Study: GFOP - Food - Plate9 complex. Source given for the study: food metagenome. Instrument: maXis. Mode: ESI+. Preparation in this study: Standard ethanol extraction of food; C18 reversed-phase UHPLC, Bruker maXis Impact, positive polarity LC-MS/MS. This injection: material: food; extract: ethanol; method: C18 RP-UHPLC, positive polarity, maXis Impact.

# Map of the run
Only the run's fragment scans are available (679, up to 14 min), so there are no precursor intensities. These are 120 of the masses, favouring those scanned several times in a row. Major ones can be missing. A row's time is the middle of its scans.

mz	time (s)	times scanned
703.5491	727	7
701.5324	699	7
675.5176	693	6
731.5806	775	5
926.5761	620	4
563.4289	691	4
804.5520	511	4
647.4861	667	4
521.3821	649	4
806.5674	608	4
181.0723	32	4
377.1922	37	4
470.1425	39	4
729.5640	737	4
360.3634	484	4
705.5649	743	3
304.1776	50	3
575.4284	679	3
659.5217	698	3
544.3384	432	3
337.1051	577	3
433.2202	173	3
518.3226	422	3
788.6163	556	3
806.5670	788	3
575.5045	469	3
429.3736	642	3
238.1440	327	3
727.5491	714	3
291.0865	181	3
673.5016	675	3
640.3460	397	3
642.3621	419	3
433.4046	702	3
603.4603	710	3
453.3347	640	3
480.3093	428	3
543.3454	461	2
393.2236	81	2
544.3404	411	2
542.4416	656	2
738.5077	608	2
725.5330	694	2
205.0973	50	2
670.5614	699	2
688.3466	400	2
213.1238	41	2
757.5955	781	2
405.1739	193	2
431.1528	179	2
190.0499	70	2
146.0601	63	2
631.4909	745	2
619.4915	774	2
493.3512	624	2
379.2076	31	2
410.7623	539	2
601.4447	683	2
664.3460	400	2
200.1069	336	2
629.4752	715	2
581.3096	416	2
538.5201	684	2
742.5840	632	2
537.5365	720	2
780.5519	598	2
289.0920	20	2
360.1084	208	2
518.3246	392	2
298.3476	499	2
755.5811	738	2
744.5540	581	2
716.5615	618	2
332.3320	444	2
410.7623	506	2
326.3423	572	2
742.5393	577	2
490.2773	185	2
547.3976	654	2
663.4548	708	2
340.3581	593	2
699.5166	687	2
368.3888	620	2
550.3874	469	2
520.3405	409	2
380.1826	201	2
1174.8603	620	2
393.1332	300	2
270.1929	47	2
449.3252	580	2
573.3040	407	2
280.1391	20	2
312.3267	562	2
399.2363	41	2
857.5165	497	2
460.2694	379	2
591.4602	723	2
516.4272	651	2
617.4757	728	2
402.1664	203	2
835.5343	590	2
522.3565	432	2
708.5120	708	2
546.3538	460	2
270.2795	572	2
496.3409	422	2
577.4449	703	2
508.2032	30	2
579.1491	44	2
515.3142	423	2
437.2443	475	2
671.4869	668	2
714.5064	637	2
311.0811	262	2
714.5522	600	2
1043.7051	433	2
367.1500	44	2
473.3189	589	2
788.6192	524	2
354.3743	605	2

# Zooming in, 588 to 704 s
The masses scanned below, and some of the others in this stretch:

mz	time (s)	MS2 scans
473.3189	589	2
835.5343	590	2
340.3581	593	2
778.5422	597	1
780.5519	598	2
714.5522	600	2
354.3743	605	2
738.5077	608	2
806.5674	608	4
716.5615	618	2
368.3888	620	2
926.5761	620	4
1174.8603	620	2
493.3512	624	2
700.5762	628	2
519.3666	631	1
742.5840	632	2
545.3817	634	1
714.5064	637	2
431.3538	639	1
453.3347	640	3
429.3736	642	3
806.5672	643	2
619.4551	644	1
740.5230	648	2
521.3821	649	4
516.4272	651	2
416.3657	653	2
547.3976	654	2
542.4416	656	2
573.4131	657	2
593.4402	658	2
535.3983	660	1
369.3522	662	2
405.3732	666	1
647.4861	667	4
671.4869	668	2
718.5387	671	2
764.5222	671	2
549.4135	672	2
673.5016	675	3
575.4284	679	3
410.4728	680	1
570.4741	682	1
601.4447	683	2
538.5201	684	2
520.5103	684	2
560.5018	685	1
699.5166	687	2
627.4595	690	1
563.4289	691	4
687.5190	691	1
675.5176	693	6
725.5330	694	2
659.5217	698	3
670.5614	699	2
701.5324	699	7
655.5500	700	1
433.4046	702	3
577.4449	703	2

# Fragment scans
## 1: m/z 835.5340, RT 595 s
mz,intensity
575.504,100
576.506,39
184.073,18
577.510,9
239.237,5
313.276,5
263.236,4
Tentatively the lipid PI 34:2 (C43H79O13P, [M+H]+). Confidence 0.56.
Annotated peaks: 239.237: C16H31O+; 313.276: C19H37O3+; 575.504: C37H67O4+

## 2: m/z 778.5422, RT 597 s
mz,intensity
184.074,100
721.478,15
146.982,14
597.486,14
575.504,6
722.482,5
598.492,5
Ion C44H77NO8P+, likely [M+H]+ of C44H76NO8P; structure open. Confidence 0.88. Class: Glycerophospholipids.
Annotated peaks: 184.074: C5H15NO4P+; 575.504: C37H67O4+; 597.486: C32H70O7P+

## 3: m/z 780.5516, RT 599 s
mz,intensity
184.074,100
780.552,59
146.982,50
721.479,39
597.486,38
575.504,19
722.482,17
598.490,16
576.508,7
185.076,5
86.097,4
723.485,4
Best ion formula, uncertain: C42H80NNaO8P+. Confidence 0.62. Class: Glycerophospholipids.
Annotated peaks: 86.097: C5H12N+; 146.982: C2H5NaO4P+; 721.479: C39H71NaO8P+ (C3H9N lost); 780.552: precursor

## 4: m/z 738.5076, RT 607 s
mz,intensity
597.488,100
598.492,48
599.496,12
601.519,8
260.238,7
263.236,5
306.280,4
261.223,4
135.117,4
PE 36:5, C41H72NO8P, [M+H]+; phosphatidylethanolamine by its class-specific fragments.
Annotated peaks: 135.117: C10H15+; 260.238: C18H30N+; 261.223: C18H29O+; 306.280: C20H36NO+; 601.519: C39H69O4+

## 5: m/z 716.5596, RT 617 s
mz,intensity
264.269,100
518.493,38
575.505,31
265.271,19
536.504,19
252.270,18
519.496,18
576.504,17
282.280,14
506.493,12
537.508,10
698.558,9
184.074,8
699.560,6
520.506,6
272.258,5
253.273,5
Best ion formula, uncertain: C40H79NO7P+. The call may need more than this one scan. Confidence 0.74.
Annotated peaks: 184.074: C5H15NO4P+; 252.270: C17H34N+; 264.269: C18H34N+; 282.280: C18H36NO+; 506.493: C33H64NO2+; 518.493: C34H64NO2+; 536.504: C34H66NO3+; 575.505: C37H67O4+

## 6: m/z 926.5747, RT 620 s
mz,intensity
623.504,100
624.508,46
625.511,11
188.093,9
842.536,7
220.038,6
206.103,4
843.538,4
Tentatively CCC=CCC=CCC=CCC=CCC=CCC=CCCC(=O)OC(COC(=O)CCCCCCCCCCCCCCC)COP(=O)(O)OCCNCC1(O)OCC(O)C(O)C1O or a related isomer (C49H84NO13P, [M+H]+). Confidence 0.57. Class: Glycerophospholipids.
Annotated peaks: 188.093: C8H14NO4+; 206.103: C8H16NO5+; 220.038: C7H11NO5P+; 842.536: C48H77NO9P+; 843.538: C45H80O12P+ (C4H5NO lost)

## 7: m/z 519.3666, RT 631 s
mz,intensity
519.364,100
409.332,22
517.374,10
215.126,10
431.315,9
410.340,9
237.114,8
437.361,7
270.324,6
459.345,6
Ion C29H52NaO6+, likely [M+Na]+ of C29H52O6; structure open. Confidence 0.90. Class: Glycerolipids.
Annotated peaks: 215.126: C9H20NaO4+; 409.332: C25H45O4+; 437.361: C25H50NaO4+ (C4H2O2 lost); 459.345: C27H48NaO4+ (C2H4O2 lost); 519.364: precursor

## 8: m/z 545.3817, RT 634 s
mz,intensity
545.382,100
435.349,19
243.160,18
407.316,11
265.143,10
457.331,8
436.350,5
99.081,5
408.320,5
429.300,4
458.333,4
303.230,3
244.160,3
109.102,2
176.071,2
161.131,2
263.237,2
Best ion formula, uncertain: C31H54NaO6+.
Annotated peaks: 99.081: C6H11O+; 109.102: C8H13+; 243.160: C13H23O4+; 263.237: C18H31O+; 303.230: C18H32NaO2+; 429.300: C25H42NaO4+; 435.349: C27H47O4+; 545.382: precursor

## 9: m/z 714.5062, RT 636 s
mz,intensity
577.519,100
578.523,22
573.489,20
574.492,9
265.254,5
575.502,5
Best ion formula, uncertain: C39H73NO8P+. Confidence 0.85.
Annotated peaks: 265.254: C18H33O+; 573.489: C37H65O4+; 577.519: C37H69O4+

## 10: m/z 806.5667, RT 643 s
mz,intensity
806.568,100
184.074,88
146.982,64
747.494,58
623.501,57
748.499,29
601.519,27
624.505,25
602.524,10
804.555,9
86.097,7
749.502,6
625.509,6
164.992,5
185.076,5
Best ion formula, uncertain: C44H82NNaO8P+. Confidence 0.74. Class: Glycerophospholipids.
Annotated peaks: 86.097: C5H12N+; 146.982: C2H5NaO4P+; 747.494: C41H73NaO8P+ (C3H9N lost); 806.568: precursor

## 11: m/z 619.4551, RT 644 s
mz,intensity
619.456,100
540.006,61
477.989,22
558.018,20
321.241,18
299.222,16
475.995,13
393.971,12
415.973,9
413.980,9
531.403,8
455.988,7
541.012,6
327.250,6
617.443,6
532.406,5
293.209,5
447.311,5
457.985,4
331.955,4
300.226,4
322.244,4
Best ion formula, uncertain: C35H64NaO7+.

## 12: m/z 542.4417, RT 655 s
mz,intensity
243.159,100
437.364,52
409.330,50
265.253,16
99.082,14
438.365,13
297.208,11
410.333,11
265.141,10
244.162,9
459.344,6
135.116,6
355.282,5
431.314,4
Best ion formula, uncertain: C31H60NO6+.
Annotated peaks: 243.159: C13H23O4+; 265.253: C18H33O+; 297.208: C20H27NO+•; 437.364: C27H49O4+

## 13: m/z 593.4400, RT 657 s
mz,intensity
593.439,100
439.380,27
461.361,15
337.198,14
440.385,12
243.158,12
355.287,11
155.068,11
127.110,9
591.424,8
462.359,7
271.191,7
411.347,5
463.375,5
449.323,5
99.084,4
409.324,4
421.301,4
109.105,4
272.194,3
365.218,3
Best ion formula, uncertain: C33H62NaO7+.
Annotated peaks: 155.068: C6H12NaO3+; 243.158: C11H24NaO4+; 271.191: C15H27O4+; 439.380: C27H51O4+; 449.323: C25H46NaO5+; 461.361: C27H50NaO4+; 463.375: C27H52NaO4+; 593.439: precursor

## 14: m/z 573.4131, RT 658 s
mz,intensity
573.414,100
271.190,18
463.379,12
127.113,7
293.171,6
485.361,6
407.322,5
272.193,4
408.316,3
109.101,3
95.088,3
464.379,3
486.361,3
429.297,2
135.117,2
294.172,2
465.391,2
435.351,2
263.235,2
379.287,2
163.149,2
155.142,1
Best ion formula, uncertain: C33H58NaO6+.
Annotated peaks: 109.101: C8H13+; 127.113: C8H15O+; 135.117: C10H15+; 163.149: C12H19+; 263.235: C16H32NaO+; 271.190: C15H27O4+; 429.297: C25H42NaO4+; 463.379: C29H51O4+; 465.391: C27H54NaO4+; 485.361: C29H50NaO4+ (C4H8O2 lost); 573.414: precursor

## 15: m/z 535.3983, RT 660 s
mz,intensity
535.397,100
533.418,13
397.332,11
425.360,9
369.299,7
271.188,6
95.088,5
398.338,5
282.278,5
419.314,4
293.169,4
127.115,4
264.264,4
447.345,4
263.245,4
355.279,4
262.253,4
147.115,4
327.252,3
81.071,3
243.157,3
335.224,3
Best ion formula, uncertain: C30H56NaO6+.

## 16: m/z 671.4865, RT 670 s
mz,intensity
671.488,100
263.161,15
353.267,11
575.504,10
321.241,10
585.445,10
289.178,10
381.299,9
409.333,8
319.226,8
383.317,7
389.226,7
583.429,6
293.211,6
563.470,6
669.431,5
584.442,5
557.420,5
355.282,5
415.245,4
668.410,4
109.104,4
Best ion formula, uncertain: C39H68NaO7+. Confidence 0.66.
Annotated peaks: 289.178: C16H26NaO3+; 293.211: C18H29O3+; 319.226: C18H32NaO3+; 321.241: C18H34NaO3+; 353.267: C19H38NaO4+; 355.282: C19H40NaO4+; 381.299: C21H42NaO4+; 383.317: C23H43O4+; 409.333: C25H45O4+; 415.245: C23H36NaO5+; 563.470: C35H63O5+; 584.442: C35H61NaO5+•; 671.488: precursor
Candidates for C39H68O7 [M+Na]+, with the chance of each: Uvaricin, CCCCCCCCCCC(OC(C)=O)C1CCC(C2CCC(C(O)CCCCCCCCCCCCC3=CC(C)OC3=O)O2)O1 (0.11); CCCCCCCCCCCCC(OC(C)=O)C1CCC(C(CCCCCCCCCCCCC2=CC(C)OC2=O)OC(C)=O)O1 (0.04); not listed (0.85)

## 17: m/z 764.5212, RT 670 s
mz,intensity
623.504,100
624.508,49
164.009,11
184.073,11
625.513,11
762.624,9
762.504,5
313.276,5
Composition C43H75NO8P+; not identified further.

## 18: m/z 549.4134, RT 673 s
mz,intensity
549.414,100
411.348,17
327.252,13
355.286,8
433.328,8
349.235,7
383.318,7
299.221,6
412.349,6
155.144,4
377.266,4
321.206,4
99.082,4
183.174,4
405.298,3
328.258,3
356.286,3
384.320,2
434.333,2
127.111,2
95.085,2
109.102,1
Best ion formula, uncertain: C31H58NaO6+.
Annotated peaks: 95.085: C7H11+; 99.082: C6H11O+; 109.102: C8H13+; 127.111: C8H15O+; 155.144: C10H19O+; 183.174: C12H23O+; 299.221: C17H31O4+; 321.206: C17H30NaO4+; 327.252: C17H36NaO4+; 349.235: C19H34NaO4+; 355.286: C21H39O4+; 377.266: C21H38NaO4+; 405.298: C23H42NaO4+; 411.348: C25H47O4+; 433.328: C25H46NaO4+; 549.414: precursor

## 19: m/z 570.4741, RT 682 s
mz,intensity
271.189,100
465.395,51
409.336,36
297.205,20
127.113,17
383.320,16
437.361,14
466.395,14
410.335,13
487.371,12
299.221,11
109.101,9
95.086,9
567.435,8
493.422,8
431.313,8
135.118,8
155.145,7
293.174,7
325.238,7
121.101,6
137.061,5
Composition C33H64NO6+; not identified further. A better scan would help confirm this.

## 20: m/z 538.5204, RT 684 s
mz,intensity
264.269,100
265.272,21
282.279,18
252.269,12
Fragments are those of a ceramide. Mass fits Cer 18:1;O2/16:0, C34H67NO3, as [M+H]+. Double-bond positions are not determined.
Annotated peaks: 252.269: C17H34N+; 264.269: C18H34N+; 282.279: C18H36NO+

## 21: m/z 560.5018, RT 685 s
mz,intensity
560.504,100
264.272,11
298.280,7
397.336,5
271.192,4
Comes out with scan 20, and together they fit one molecule, C34H67NO3, as [M+H]+ there and [M+Na]+ here. The ion is then C34H67NNaO3+.

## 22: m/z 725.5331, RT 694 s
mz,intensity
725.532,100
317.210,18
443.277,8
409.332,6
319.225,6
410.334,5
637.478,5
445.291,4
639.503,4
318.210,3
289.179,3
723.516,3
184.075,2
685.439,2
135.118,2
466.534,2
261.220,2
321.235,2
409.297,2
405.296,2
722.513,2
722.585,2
Best ion formula, uncertain: C43H74NaO7+. Confidence 0.73.
Annotated peaks: 261.220: C16H30NaO+; 289.179: C16H26NaO3+; 317.210: C18H30NaO3+; 319.225: C18H32NaO3+; 409.297: C24H41O5+; 409.332: C25H45O4+; 443.277: C25H40NaO5+; 725.532: precursor

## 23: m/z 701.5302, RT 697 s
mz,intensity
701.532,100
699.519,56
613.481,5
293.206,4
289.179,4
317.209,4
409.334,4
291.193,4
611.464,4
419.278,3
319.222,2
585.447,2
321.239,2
Best ion formula, uncertain: C41H74NaO7+. A better scan would help confirm this.

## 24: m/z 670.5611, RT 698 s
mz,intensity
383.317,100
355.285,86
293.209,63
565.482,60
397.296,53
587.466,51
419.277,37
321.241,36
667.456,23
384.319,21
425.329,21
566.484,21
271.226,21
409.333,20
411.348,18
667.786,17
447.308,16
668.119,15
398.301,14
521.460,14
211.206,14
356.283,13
Best ion formula, uncertain: C39H76NO7+.
Annotated peaks: 211.206: C14H27O+; 355.285: C21H39O4+; 383.317: C23H43O4+; 397.296: C23H41O5+; 409.333: C25H45O4+; 411.348: C25H47O4+; 425.329: C25H45O5+; 521.460: C36H59NO+•; 565.482: C35H65O5+

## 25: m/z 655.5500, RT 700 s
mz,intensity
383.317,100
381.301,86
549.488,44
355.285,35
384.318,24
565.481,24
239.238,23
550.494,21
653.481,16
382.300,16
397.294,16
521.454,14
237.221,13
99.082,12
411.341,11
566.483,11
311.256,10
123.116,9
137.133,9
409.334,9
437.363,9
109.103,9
Best ion formula, uncertain: C39H75O7+.
Annotated peaks: 137.133: C10H17+; 239.238: C16H31O+; 355.285: C21H39O4+; 381.301: C23H41O4+; 383.317: C23H43O4+; 437.363: C27H49O4+; 549.488: C35H65O4+

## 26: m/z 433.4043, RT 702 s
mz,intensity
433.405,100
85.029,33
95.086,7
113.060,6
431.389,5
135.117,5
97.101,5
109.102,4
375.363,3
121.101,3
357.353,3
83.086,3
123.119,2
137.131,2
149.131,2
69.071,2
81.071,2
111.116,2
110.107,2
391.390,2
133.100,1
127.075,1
Ion C29H53O2+, likely [M+H]+ of C29H52O2; structure open. Confidence 0.80.
Annotated peaks: 81.071: C6H9+; 83.086: C6H11+; 85.029: C4H5O2+; 95.086: C7H11+; 97.101: C7H13+; 109.102: C8H13+; 113.060: C6H9O2+; 121.101: C9H13+; 127.075: C7H11O2+; 135.117: C10H15+; 357.353: C26H45+ (C3H8O2 lost); 375.363: C26H47O+ (C3H6O lost); 433.405: precursor
Candidates for C29H52O2 [M+H]+, with the chance of each: 6-methyl-2-tricos-14-enyl-2,3-dihydropyran-4-one, CCCCCCCCC=CCCCCCCCCCCCCCC1CC(=O)C=C(C)O1 (0.18); not listed (0.82)

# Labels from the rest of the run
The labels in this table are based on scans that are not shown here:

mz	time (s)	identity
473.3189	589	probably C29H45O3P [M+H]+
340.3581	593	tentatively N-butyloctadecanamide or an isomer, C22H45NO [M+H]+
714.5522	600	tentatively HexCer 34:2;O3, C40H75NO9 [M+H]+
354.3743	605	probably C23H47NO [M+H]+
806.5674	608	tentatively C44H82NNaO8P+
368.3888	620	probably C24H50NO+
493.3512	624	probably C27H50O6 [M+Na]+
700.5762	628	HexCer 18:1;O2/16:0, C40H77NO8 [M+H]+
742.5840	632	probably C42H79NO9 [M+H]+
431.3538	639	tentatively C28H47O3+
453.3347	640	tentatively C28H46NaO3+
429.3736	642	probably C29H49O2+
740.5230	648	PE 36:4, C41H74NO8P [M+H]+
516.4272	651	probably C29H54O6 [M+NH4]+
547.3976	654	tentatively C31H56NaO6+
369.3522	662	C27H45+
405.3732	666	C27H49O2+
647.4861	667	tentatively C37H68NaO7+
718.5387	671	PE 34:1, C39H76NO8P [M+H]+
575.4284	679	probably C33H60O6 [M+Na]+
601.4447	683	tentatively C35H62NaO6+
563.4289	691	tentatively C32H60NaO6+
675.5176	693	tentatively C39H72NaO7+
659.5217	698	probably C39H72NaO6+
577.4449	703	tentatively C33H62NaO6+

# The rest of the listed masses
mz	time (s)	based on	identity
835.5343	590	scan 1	tentatively PI 34:2, C43H79O13P [M+H]+
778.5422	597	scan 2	probably C44H76NO8P [M+H]+
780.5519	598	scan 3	tentatively C42H80NNaO8P+
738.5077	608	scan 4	PE 36:5, C41H72NO8P [M+H]+
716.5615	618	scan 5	tentatively C40H79NO7P+
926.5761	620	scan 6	tentatively CCC=CCC=CCC=CCC=CCC=CCC=CCCC(=O)OC(COC(=O)CCCCCCCCCCCCCCC)COP(=O)(O)OCCNCC1(O)OCC(O)C(O)C1O or an isomer, C49H84NO13P [M+H]+
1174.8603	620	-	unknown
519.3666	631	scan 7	probably C29H52O6 [M+Na]+
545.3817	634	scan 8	tentatively C31H54NaO6+
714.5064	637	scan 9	tentatively C39H73NO8P+
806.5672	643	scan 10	tentatively C44H82NNaO8P+
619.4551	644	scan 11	tentatively C35H64NaO7+
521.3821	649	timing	probably [M+Na]+ of the molecule that gives 516.4272 (C29H54O6)
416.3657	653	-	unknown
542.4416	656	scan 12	tentatively C31H60NO6+
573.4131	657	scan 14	tentatively C33H58NaO6+
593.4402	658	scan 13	tentatively C33H62NaO7+
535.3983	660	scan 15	tentatively C30H56NaO6+
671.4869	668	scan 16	tentatively C39H68NaO7+
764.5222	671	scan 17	probably C43H75NO8P+
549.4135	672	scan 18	tentatively C31H58NaO6+
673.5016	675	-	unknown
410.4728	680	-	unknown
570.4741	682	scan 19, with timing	probably [M+NH4]+ of the molecule that gives 575.4284 (C33H60O6)
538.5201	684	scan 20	Cer 18:1;O2/16:0, C34H67NO3 [M+H]+
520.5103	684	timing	probably [M+H-H2O]+ of the molecule that gives 538.5201 (Cer 18:1;O2/16:0)
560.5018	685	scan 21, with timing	probably [M+Na]+ of the molecule that gives 538.5201 (Cer 18:1;O2/16:0)
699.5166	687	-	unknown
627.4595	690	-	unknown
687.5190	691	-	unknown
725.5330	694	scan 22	tentatively C43H74NaO7+
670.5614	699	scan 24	tentatively C39H76NO7+
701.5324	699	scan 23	tentatively C41H74NaO7+
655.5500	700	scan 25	tentatively C39H75O7+
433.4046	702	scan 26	probably C29H52O2 [M+H]+

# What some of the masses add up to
- At 651 s, 2 masses probably come from one molecule, C29H54O6: 516.4272 [M+NH4]+ and 521.3821 [M+Na]+.
- At 679 s, 2 masses probably come from one molecule, C33H60O6: 575.4284 [M+Na]+ and 570.4741 [M+NH4]+.
- At 684 s, 3 masses probably come from one molecule, Cer 18:1;O2/16:0 (C34H67NO3): 538.5201 [M+H]+, 560.5018 [M+Na]+ and 520.5103 [M+H-H2O]+.